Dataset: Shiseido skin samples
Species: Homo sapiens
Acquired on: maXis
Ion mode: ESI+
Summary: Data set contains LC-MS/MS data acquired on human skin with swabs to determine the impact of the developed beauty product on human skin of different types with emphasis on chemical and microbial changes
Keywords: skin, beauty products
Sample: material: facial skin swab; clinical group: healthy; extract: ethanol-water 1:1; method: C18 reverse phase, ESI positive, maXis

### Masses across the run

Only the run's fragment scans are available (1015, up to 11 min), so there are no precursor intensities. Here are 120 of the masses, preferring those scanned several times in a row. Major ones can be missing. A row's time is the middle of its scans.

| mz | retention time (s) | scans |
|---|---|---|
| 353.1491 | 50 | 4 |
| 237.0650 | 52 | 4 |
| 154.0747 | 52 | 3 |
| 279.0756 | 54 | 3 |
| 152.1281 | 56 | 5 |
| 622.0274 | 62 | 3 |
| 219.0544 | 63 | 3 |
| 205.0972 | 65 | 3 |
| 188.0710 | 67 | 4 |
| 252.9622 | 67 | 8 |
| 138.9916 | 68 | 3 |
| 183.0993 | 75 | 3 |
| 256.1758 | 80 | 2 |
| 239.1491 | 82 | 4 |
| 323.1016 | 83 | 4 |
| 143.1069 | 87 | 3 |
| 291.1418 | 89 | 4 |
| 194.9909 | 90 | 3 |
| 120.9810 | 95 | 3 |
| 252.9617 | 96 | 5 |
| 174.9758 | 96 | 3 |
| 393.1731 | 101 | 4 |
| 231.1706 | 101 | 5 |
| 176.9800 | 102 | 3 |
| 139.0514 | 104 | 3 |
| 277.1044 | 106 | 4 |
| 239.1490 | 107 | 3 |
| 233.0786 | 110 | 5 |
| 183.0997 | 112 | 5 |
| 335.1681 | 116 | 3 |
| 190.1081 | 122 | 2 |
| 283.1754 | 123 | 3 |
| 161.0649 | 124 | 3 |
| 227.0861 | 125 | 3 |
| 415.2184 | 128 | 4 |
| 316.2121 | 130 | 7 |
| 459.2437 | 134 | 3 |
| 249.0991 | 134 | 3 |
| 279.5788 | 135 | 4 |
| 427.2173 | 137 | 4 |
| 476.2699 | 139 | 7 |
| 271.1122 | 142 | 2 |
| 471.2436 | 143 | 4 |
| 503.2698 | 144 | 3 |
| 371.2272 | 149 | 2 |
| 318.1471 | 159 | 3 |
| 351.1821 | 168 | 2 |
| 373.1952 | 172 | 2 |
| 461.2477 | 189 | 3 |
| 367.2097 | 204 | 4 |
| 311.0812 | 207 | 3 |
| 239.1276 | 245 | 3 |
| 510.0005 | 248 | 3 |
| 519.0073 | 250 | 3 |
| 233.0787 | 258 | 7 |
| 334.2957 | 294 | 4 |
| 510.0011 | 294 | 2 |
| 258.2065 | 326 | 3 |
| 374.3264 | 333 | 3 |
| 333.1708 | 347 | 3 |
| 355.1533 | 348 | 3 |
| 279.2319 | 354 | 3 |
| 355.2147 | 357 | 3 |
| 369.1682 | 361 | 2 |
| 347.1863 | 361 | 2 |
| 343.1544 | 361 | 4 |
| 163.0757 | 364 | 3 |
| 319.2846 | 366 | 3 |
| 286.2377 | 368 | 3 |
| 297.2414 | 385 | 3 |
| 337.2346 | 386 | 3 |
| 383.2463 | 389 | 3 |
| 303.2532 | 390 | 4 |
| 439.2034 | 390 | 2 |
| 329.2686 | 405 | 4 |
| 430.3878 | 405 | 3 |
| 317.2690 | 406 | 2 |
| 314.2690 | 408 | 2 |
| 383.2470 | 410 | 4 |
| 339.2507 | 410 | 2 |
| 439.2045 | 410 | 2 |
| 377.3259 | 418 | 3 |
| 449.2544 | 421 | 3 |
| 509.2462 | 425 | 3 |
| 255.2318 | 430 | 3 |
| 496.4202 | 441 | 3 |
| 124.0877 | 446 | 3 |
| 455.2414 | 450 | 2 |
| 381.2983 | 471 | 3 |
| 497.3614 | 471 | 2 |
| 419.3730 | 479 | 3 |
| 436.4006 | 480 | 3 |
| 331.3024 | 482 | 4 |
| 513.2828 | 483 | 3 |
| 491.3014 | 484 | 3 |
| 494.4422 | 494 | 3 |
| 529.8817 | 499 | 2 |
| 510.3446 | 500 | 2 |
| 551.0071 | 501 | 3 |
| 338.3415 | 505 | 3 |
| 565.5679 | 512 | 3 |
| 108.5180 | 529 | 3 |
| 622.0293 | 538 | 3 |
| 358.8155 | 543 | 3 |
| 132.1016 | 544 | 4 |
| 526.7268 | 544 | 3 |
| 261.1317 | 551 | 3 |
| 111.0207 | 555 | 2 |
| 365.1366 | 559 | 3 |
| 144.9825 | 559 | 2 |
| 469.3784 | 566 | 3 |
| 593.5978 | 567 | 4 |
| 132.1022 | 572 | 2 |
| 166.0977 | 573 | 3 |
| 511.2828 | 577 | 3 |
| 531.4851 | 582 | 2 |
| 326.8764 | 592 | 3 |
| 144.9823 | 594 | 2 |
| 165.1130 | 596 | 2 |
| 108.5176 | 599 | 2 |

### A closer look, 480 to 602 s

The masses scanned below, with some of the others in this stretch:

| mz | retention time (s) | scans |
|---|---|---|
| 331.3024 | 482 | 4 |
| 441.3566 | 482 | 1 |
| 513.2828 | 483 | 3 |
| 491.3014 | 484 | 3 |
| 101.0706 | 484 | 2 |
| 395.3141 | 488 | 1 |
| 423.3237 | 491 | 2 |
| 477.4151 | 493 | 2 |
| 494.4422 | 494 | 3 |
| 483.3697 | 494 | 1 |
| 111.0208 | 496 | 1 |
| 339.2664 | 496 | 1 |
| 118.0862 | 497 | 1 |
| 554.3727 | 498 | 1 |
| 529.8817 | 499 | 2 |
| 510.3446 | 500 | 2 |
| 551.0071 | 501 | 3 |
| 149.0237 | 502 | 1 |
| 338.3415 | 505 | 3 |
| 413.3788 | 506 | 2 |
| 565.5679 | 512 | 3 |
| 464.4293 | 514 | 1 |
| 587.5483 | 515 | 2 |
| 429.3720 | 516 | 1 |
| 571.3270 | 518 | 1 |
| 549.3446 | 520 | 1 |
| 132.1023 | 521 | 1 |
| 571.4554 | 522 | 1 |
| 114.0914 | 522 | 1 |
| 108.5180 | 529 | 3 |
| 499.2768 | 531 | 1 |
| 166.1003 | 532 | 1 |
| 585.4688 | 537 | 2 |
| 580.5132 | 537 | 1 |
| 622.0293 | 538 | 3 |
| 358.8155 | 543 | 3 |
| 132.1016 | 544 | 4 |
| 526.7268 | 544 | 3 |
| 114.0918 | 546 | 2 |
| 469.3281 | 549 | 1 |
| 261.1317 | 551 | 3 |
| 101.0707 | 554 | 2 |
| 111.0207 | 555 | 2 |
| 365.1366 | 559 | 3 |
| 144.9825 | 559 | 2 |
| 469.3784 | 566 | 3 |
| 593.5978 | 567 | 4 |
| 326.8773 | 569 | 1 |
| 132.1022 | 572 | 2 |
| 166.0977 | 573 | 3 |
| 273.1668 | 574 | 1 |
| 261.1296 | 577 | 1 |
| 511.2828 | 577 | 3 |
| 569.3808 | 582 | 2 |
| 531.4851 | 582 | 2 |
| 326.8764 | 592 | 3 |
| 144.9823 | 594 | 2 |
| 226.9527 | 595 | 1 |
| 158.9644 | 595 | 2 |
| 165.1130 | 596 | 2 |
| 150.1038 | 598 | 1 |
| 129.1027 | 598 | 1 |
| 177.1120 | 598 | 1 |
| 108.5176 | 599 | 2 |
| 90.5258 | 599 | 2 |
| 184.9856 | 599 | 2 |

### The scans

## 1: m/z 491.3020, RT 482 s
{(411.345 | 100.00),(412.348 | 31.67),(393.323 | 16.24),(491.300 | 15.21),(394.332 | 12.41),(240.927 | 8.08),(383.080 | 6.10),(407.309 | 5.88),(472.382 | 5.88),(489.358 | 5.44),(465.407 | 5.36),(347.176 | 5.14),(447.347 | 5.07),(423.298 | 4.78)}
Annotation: Losses from the precursor: SO3 to 411.345, H3PO4 to 393.323. No formula scored well. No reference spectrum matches.

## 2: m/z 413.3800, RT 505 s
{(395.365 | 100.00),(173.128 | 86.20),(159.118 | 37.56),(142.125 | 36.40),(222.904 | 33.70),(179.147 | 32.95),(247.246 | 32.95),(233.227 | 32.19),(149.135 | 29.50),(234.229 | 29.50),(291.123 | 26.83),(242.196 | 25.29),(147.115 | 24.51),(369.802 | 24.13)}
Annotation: Ion formula C29H49O+; adduct and structure open. A better scan would help confirm this.

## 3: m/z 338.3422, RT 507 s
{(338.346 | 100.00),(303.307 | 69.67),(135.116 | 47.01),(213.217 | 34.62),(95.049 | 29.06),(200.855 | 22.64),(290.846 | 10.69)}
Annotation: Ion formula probably C22H44NO+. Estimated probability 0.73.
Peak assignments: 95.049 C6H7O+ | 135.116 C10H15+ | 303.307 C22H39+

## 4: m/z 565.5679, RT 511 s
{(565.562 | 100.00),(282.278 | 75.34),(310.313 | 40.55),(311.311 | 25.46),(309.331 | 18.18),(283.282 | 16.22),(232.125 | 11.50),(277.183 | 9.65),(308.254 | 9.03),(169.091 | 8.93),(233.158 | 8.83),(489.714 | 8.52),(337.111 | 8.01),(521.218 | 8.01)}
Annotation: Ion formula C36H73N2O2+; adduct and structure open. A better scan would help confirm this.

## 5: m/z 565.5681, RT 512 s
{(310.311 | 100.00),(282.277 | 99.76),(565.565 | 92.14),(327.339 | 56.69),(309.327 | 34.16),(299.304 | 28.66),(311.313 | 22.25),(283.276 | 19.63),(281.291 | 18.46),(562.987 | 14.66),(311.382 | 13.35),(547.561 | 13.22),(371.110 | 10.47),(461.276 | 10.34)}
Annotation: Likely N-[2-(hexadecanoylamino)ethyl]octadecanamide, CCCCCCCCCCCCCCCCCC(=O)NCCNC(=O)CCCCCCCCCCCCCCC or a close isomer (C36H72N2O2, [M+H]+). Estimated probability 0.71.
Peak assignments: 282.277 C18H36NO+ | 283.276 C17H35N2O+ | 299.304 C18H39N2O+ | 309.327 C20H41N2+ | 310.311 C20H40NO+ | 327.339 C20H43N2O+ | 547.561 C36H71N2O+ | 565.565 C36H73N2O2+ precursor

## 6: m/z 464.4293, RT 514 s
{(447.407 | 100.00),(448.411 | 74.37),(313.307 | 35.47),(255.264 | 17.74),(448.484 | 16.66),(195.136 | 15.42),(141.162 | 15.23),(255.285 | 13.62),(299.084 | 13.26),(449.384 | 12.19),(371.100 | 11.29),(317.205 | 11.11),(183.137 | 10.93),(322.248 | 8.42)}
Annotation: Ion formula probably C26H58NO5+. A better scan would help confirm this.

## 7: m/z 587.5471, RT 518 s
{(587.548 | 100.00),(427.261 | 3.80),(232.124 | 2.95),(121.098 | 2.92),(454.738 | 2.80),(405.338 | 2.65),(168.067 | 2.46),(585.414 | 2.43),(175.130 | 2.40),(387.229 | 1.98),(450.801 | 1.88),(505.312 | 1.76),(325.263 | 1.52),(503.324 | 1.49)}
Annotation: Appears at about the same time as scan 5, and the two masses fit one molecule, C36H72N2O2, as [M+H]+ there and [M+Na]+ here. The ion is then C36H72N2NaO2+.

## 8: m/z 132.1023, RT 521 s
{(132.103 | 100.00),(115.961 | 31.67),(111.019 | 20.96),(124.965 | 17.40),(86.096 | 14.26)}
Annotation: Ion C6H14NO2+, likely [M+H]+ of C6H13NO2; structure open.

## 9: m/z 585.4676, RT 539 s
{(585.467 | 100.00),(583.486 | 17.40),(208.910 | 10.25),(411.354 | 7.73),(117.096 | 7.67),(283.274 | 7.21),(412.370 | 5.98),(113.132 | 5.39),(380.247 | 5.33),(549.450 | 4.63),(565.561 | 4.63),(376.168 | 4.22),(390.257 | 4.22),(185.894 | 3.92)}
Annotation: Losses from the precursor: 2 H2O to 549.450. Fragments with one fitting formula: 113.132 C8H17+. No formula scored well. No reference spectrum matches.

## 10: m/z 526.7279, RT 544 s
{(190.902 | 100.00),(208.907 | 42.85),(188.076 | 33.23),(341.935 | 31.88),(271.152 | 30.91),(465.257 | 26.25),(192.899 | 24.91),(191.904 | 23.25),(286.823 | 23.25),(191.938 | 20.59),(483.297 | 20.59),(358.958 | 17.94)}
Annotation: Likely inorganic or metal-containing ion. A better scan would help confirm this. Estimated probability 0.72.

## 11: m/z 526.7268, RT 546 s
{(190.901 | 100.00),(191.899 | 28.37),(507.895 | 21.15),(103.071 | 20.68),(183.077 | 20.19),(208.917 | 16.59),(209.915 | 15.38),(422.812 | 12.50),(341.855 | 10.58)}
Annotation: Likely inorganic or metal-containing ion. A better scan would help confirm this. Estimated probability 0.71.

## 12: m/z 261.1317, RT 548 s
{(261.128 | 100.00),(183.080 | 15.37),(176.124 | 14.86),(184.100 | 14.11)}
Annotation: Ion formula C10H22NaO6+; adduct and structure open. This ion alone may not settle the call.

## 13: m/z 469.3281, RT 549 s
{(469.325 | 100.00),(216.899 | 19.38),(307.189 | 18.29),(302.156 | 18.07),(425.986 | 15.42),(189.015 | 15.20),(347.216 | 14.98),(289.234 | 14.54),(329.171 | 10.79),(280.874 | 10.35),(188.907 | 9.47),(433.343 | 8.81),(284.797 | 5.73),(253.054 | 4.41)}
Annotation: Ion formula probably C28H46NaO4+. This ion alone may not settle the call.

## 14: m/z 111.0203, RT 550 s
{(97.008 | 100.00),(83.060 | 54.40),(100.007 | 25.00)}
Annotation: Ion formula probably C2H8O3P+.

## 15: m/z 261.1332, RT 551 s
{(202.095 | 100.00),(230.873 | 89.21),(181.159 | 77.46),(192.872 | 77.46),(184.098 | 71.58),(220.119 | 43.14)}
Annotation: Ion formula probably C10H22NaO6+. This ion alone may not settle the call.

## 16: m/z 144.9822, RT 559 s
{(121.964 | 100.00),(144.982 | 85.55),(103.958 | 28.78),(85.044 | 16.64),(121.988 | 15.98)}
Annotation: Ion formula C5H2N2NaS+; adduct and structure open. A better scan would help confirm this. Much of the strong signal is not assigned to this ion.

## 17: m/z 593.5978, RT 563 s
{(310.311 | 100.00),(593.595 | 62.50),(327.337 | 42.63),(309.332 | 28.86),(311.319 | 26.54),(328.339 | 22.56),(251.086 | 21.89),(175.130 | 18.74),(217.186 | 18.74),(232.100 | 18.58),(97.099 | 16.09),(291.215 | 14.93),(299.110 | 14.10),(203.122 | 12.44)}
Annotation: Ion formula probably C38H77N2O2+.

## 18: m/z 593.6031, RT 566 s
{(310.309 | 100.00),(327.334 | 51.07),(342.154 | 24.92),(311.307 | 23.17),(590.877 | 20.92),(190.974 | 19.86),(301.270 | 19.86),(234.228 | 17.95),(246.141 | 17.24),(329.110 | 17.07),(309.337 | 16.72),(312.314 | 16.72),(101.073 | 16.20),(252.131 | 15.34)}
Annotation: Ion formula probably C38H77N2O2+. A better scan would help confirm this.

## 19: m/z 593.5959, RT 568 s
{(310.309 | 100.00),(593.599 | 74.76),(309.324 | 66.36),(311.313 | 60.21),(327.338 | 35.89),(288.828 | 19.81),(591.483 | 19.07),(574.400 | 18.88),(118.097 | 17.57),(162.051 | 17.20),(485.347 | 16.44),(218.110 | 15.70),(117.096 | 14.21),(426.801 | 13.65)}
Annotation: Ion formula probably C38H77N2O2+.

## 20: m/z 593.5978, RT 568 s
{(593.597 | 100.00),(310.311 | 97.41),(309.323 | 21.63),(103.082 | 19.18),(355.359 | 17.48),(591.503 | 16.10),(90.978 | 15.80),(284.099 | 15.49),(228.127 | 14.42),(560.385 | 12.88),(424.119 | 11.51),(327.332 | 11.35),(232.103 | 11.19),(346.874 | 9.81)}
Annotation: Ion formula probably C38H77N2O2+.

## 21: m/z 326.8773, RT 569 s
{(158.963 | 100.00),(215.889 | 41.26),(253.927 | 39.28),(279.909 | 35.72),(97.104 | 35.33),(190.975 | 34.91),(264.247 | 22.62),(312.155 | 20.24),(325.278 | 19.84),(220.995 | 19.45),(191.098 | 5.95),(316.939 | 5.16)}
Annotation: Likely inorganic or metal-containing ion. A better scan would help confirm this. Estimated probability 0.74.

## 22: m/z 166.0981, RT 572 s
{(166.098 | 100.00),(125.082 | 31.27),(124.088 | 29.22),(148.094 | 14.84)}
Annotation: Ion C8H12N3O+, likely [M+H]+ of C8H11N3O; structure open. A better scan would help confirm this. Estimated probability 0.86.
Peak assignments: 124.088 C6H10N3+ | 166.098 C8H12N3O+ precursor
Possible structures for C8H11N3O [M+H]+ (probability): N-(4,6-dimethylpyrimidin-2-yl)acetamide, CC(=O)Nc1nc(C)cc(C)n1 31% | N-(2,4-diaminophenyl)acetamide, CC(=O)Nc1ccc(N)cc1N 4% | none of these 65%

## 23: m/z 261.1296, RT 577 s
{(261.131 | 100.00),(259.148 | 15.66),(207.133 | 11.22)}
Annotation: Ion formula probably C10H22NaO6+. This ion alone may not settle the call.

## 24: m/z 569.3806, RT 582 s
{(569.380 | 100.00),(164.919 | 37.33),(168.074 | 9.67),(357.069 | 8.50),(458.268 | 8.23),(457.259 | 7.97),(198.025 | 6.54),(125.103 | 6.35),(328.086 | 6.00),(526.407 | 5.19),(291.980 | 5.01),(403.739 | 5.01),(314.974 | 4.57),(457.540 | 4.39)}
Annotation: Ion formula probably C33H54NaO6+. This ion alone may not settle the call.

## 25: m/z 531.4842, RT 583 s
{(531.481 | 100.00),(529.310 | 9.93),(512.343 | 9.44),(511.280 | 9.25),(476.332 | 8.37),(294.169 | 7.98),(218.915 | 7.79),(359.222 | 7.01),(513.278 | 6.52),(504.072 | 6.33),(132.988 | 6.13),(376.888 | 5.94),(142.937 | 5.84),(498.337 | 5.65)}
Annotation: Ion formula C32H64N2NaO2+; adduct and structure open. This ion alone may not settle the call.

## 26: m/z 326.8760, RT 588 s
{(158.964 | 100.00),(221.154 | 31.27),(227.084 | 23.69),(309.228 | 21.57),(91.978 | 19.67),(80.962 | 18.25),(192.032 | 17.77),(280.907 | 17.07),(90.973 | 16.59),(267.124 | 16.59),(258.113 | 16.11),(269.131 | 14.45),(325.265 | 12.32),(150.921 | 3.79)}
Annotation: Likely inorganic or metal-containing ion. A better scan would help confirm this. Estimated probability 0.75.

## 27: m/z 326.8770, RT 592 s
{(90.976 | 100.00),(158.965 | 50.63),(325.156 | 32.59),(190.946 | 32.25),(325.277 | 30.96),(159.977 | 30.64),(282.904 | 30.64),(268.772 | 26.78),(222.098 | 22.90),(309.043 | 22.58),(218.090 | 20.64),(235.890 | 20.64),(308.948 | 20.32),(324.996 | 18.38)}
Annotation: Reads as salt cluster ion (C2H4O4Cl2F3Na3K+). A better scan would help confirm this. Estimated probability 0.95.

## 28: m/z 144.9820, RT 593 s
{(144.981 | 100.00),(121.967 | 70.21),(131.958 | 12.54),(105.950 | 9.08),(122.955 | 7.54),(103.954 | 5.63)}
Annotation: Ion formula probably C2H7ClO3P+.

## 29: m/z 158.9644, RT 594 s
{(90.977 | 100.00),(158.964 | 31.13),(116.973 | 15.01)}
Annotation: Likely salt cluster ion. A better scan would help confirm this. Estimated probability 0.95.

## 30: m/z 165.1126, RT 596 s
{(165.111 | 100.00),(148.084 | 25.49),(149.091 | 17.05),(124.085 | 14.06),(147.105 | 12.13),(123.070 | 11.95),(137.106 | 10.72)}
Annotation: Ion formula probably C8H13N4+. A better scan would help confirm this.

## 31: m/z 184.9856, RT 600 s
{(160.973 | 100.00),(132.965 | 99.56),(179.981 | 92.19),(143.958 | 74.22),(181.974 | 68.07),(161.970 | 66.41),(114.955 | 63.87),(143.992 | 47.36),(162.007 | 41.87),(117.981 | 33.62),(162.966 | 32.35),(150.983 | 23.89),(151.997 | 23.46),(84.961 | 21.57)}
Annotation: Likely inorganic or metal-containing ion. A better scan would help confirm this. Estimated probability 0.78.

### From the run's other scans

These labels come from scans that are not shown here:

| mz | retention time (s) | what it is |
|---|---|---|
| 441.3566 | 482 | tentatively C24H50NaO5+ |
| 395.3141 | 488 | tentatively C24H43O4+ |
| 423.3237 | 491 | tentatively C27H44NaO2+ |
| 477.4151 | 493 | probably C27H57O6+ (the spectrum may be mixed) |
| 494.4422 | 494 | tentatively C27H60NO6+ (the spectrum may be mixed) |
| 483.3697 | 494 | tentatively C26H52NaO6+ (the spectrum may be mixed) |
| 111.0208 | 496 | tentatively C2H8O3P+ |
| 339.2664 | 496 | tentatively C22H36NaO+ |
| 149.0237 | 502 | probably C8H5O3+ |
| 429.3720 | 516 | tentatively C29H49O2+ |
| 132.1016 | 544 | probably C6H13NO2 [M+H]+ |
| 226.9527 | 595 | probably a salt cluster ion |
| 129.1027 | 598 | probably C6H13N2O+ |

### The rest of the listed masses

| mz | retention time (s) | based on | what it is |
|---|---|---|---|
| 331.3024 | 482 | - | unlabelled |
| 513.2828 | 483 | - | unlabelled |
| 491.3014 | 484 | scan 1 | unlabelled |
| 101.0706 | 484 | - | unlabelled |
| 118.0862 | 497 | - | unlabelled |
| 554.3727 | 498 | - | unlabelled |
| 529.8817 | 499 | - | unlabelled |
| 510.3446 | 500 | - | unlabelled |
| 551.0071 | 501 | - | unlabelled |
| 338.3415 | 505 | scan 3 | tentatively C22H44NO+ |
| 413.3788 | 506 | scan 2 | probably C29H49O+ |
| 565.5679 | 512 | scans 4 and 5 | likely N-[2-(hexadecanoylamino)ethyl]octadecanamide or an isomer, C36H72N2O2 [M+H]+, usually a lab contaminant |
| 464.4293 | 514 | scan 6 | tentatively C26H58NO5+ |
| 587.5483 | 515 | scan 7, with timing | probably [M+Na]+ of the molecule that gives 565.5679 (likely N-[2-(hexadecanoylamino)ethyl]octadecanamide or an isomer), usually a lab contaminant |
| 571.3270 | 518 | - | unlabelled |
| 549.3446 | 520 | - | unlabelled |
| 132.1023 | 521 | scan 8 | probably C6H13NO2 [M+H]+ |
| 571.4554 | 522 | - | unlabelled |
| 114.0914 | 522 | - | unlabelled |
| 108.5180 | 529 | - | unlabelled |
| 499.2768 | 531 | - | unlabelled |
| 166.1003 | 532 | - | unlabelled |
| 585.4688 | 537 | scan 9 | unlabelled |
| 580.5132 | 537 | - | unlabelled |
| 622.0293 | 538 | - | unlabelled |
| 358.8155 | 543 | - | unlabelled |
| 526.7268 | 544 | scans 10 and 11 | probably an inorganic or metal-containing ion |
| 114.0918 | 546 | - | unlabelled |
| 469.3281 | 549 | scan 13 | tentatively C28H46NaO4+ |
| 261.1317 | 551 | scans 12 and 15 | probably C10H22NaO6+ |
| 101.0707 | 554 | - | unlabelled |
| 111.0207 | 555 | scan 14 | tentatively C2H8O3P+ |
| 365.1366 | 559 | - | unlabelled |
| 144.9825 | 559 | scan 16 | probably C5H2N2NaS+ (the spectrum may be mixed) |
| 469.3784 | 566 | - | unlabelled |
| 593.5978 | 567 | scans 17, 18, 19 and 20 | tentatively C38H77N2O2+ |
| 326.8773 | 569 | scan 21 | probably an inorganic or metal-containing ion |
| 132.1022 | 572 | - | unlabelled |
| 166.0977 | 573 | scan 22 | probably C8H11N3O [M+H]+ |
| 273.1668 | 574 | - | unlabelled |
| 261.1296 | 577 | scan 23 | tentatively C10H22NaO6+ |
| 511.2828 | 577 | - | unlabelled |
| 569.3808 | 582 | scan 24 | tentatively C33H54NaO6+ |
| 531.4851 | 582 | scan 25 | probably C32H64N2NaO2+ |
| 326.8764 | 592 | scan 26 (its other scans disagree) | probably an inorganic or metal-containing ion |
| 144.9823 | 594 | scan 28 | tentatively C2H7ClO3P+ |
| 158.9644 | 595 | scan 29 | probably a salt cluster ion |
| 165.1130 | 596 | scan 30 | tentatively C8H13N4+ |
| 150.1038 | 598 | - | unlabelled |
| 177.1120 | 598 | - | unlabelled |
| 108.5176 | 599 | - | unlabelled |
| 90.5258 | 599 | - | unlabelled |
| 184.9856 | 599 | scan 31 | probably an inorganic or metal-containing ion |

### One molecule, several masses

- At 512 s, 2 masses probably come from one molecule, likely N-[2-(hexadecanoylamino)ethyl]octadecanamide or an isomer (C36H72N2O2), usually a lab contaminant: 565.5679 [M+H]+ and 587.5483 [M+Na]+.